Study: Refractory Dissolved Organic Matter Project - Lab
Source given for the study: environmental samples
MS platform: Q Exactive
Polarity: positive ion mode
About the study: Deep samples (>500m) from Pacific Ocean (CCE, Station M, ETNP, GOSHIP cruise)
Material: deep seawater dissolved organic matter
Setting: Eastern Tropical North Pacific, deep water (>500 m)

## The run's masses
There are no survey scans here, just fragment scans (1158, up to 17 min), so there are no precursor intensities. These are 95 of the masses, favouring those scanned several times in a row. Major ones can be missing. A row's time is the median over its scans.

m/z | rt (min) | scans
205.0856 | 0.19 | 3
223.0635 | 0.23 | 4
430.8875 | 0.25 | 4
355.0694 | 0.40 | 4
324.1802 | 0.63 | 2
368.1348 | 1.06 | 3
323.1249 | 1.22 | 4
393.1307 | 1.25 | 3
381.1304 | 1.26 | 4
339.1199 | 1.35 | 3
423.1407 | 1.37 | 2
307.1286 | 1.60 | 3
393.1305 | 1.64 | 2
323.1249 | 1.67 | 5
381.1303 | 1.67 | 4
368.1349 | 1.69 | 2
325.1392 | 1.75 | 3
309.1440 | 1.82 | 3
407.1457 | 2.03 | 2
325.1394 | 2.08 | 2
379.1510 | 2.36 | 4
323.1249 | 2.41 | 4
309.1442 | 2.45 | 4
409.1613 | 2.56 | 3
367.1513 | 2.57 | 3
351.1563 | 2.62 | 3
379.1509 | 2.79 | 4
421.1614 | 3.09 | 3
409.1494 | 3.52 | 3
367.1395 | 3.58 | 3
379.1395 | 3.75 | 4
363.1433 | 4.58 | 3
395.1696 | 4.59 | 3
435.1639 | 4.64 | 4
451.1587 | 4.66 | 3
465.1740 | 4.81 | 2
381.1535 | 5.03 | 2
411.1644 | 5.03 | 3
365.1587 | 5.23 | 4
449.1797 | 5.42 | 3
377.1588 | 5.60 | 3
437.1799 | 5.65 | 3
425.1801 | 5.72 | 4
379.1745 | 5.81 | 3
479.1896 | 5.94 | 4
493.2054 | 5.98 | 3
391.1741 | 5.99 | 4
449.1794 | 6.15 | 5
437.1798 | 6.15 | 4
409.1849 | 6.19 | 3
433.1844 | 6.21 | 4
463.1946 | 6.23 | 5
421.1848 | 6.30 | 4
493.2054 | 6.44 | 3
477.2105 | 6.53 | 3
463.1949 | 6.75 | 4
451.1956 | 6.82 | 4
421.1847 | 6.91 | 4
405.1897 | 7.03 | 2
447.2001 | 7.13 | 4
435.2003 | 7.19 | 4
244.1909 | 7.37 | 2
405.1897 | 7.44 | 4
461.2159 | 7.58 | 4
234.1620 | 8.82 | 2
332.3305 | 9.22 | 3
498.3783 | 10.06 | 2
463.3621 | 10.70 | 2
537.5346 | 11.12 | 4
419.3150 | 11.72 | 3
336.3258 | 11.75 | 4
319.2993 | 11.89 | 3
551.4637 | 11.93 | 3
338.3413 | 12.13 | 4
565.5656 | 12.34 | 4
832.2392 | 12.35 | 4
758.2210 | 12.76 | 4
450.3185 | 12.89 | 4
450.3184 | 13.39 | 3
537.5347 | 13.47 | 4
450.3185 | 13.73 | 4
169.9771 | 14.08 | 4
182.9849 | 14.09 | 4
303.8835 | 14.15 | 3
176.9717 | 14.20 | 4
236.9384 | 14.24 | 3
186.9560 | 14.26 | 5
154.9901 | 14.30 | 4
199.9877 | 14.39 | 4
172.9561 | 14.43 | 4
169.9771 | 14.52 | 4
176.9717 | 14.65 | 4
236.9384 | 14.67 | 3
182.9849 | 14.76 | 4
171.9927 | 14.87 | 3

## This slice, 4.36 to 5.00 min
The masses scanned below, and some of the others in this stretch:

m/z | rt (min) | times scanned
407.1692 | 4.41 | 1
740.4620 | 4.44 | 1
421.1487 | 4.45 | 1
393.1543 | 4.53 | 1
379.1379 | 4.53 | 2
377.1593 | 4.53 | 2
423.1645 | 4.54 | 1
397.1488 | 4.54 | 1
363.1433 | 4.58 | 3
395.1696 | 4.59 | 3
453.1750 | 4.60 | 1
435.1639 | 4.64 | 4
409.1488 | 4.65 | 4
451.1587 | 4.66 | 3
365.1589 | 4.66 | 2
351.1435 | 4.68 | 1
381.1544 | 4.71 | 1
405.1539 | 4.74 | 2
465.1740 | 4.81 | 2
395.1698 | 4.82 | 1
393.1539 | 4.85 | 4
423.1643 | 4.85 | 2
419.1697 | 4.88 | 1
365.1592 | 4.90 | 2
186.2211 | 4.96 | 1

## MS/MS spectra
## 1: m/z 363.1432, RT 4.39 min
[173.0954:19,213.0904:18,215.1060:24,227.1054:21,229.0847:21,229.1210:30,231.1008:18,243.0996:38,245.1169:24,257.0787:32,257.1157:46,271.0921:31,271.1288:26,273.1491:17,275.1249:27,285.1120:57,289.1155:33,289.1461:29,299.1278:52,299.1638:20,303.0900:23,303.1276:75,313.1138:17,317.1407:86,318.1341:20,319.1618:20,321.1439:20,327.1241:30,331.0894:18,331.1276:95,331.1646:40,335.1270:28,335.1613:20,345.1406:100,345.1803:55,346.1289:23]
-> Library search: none. Formula: undetermined. Neutral losses: CH2O2 + H2O to 299.1278, C5H8O4 to 231.1008.

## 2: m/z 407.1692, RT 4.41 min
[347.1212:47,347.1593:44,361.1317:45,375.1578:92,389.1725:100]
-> Ion formula C21H27O8+; adduct and structure open. A better scan would help confirm this.

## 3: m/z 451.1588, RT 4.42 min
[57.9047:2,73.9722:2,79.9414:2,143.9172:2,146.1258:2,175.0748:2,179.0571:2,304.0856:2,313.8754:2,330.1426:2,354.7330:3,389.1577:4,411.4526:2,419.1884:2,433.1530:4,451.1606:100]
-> Ion formula C22H27O10+; adduct and structure open. A better scan would help confirm this.

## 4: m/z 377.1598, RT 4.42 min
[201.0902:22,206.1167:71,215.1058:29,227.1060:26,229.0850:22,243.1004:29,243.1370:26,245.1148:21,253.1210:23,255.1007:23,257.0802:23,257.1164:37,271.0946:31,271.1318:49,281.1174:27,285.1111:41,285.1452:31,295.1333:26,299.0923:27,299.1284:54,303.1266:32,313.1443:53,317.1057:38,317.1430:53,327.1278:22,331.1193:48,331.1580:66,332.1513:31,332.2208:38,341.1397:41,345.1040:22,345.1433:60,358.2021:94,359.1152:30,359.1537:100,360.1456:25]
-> Tentative composition C20H25O7+. A better scan would help confirm this.

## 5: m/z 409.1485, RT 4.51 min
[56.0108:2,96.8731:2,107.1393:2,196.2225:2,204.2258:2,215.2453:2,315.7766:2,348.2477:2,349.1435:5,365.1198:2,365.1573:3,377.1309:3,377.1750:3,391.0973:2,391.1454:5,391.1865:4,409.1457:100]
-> Ion formula C20H25O9+; adduct and structure open. A better scan would help confirm this.

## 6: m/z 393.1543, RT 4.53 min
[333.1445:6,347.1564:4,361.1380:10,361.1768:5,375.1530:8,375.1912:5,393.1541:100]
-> Ion formula C20H25O8+; adduct and structure open. A better scan would help confirm this.

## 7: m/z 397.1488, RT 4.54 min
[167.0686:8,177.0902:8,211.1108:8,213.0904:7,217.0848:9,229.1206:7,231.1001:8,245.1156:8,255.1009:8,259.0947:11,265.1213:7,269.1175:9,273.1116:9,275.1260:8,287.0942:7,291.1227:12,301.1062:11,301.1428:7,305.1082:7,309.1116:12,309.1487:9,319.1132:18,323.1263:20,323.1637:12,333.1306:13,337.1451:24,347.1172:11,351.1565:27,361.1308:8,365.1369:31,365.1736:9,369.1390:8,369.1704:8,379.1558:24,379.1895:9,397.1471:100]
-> Tentative composition C19H25O9+. A better scan would help confirm this.

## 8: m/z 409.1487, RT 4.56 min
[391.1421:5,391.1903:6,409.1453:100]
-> Tentative composition C20H25O9+. A better scan would help confirm this.

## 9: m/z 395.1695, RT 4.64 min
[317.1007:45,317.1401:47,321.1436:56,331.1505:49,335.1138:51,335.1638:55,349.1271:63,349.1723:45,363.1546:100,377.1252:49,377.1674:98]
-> Ion formula C20H27O8+; adduct and structure open. A better scan would help confirm this.

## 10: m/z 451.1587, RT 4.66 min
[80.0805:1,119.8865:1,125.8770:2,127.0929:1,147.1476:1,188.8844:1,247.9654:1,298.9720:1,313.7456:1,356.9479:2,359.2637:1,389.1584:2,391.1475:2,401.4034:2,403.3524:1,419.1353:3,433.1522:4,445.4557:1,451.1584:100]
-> Ion formula C22H27O10+; adduct and structure open. A better scan would help confirm this.

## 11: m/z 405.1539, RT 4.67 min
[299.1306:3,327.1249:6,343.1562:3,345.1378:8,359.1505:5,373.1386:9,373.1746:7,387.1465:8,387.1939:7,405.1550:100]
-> Tentative composition C21H25O8+. A better scan would help confirm this.

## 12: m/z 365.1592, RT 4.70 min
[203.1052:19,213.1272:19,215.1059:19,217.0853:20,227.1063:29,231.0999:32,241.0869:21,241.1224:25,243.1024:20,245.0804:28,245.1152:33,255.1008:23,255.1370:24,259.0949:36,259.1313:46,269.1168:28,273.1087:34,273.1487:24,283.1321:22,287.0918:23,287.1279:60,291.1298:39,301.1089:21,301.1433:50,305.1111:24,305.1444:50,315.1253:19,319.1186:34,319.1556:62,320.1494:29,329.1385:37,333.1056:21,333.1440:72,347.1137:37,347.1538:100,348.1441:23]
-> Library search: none. Formula: undetermined. Neutral losses: 2 H2O to 329.1385, CH2O2 + H2O to 301.1433, C6H10O5 to 203.1052.

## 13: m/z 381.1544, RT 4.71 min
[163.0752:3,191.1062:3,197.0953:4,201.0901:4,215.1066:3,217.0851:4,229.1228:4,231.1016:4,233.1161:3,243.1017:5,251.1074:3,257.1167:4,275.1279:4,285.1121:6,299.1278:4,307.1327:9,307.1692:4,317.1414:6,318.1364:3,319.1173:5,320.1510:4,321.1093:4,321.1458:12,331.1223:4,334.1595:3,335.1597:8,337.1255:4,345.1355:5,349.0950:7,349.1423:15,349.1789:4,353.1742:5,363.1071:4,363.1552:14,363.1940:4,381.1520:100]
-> Tentative composition C19H25O8+. A better scan would help confirm this.

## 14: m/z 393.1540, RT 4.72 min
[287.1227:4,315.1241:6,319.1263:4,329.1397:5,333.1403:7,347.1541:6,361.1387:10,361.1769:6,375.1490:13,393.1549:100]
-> Ion formula C20H25O8+; adduct and structure open. A better scan would help confirm this.

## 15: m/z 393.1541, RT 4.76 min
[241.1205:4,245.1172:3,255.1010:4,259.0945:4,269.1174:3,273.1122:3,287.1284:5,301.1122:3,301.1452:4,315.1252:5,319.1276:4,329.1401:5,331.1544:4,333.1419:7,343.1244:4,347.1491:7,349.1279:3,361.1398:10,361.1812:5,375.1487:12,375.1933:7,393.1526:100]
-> Ion formula C20H25O8+; adduct and structure open. A better scan would help confirm this.

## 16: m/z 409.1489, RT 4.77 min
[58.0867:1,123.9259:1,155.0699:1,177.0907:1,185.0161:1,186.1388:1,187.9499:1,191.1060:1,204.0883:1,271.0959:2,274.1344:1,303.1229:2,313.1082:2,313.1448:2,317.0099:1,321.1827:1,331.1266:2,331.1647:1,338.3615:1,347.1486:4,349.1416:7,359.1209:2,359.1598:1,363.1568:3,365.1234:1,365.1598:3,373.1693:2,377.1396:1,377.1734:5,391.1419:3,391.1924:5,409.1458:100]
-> Ion formula C20H25O9+; adduct and structure open. A better scan would help confirm this.

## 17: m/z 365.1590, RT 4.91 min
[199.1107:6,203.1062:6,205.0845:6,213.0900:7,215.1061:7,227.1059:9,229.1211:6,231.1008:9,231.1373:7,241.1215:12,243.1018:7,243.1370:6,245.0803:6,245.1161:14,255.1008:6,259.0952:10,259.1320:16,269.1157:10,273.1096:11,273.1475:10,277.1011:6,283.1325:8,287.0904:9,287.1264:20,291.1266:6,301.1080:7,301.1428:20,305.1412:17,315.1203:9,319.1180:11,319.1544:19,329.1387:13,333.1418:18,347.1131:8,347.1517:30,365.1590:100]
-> C19H25O7+; most likely C19H24O7 as [M+H]+. No structure assigned. Confidence 0.97.
Annotated peaks:
  365.1590 precursor
  315.1203 C18H19O5+
  301.1428 C18H21O4+ (CH2O2 + H2O lost)
  287.1264 C17H19O4+ (C2H6O3 lost)
  287.0904 C16H15O5+
  283.1325 C18H19O3+
  273.1475 C17H21O3+ (C2H4O4 lost)
  269.1157 C17H17O3+
  259.1320 C16H19O3+
  259.0952 C15H15O4+
  255.1008 C16H15O3+
  245.1161 C15H17O3+
  245.0803 C14H13O4+
  243.1370 C16H19O2+
  241.1215 C16H17O2+
  231.1373 C15H19O2+
  231.1008 C14H15O3+
  229.1211 C15H17O2+
  227.1059 C15H15O2+
  215.1061 C14H15O2+
  213.0900 C14H13O2+
  205.0845 C12H13O3+
  203.1062 C13H15O2+
  199.1107 C14H15O+

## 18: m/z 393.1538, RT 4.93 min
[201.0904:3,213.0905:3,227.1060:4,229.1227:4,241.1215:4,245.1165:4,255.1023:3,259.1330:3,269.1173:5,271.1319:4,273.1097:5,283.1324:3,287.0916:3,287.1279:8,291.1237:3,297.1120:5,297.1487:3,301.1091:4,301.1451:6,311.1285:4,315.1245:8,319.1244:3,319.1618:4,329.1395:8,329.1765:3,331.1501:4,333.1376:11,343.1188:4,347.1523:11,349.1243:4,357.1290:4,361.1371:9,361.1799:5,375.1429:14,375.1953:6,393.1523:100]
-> Ion formula C20H25O8+; adduct and structure open. A better scan would help confirm this.

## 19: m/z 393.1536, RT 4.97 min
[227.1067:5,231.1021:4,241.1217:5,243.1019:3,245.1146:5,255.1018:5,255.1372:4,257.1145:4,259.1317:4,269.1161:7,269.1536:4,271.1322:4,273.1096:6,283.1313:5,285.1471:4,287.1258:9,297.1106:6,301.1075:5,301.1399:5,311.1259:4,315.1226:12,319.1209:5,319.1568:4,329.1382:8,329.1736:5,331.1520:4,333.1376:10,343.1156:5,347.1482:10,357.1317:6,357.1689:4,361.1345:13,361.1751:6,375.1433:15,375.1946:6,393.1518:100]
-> C20H25O8+; most likely C20H24O8 as [M+H]+. No structure assigned. Confidence 0.87.
Annotated peaks:
  393.1518 precursor
  375.1433 C20H23O7+ (H2O lost)
  357.1317 C20H21O6+ (2 H2O lost)
  347.1482 C19H23O6+ (CH2O2 lost)
  343.1156 C19H19O6+
  331.1520 C19H23O5+ (CH2O3 lost)
  329.1382 C19H21O5+ (CH2O2 + H2O lost)
  315.1226 C18H19O5+ (C2H6O3 lost)
  311.1259 C19H19O4+
  297.1106 C18H17O4+
  287.1258 C17H19O4+
  285.1471 C18H21O3+
  283.1313 C18H19O3+
  271.1322 C17H19O3+
  269.1536 C18H21O2+
  269.1161 C17H17O3+
  259.1317 C16H19O3+
  255.1372 C17H19O2+
  241.1217 C16H17O2+
  227.1067 C15H15O2+

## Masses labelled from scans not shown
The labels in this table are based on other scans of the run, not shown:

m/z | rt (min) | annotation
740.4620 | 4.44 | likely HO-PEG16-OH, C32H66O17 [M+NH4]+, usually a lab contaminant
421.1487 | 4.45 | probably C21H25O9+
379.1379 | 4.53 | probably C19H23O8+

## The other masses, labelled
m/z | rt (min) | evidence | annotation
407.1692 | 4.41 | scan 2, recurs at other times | probably C21H27O8+ (perhaps background, or a peak's tail)
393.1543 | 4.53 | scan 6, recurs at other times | probably C20H25O8+ (perhaps background, or a peak's tail)
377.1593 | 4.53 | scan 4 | tentatively C20H25O7+
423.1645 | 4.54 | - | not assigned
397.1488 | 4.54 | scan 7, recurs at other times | tentatively C19H25O9+ (perhaps background, or a peak's tail)
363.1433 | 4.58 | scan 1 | not assigned
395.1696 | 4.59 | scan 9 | probably C20H27O8+
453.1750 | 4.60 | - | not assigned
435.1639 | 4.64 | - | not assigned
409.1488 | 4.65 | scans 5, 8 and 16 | probably C20H25O9+
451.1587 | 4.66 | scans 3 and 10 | probably C22H27O10+
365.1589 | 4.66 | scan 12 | not assigned
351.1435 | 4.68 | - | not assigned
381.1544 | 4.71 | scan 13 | tentatively C19H25O8+
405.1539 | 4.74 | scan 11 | tentatively C21H25O8+
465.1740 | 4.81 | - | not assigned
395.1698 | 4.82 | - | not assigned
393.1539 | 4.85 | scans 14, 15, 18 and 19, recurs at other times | probably C20H24O8 [M+H]+ (perhaps background, or a peak's tail)
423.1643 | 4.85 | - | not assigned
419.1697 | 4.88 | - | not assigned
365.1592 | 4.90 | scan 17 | probably C19H24O7 [M+H]+
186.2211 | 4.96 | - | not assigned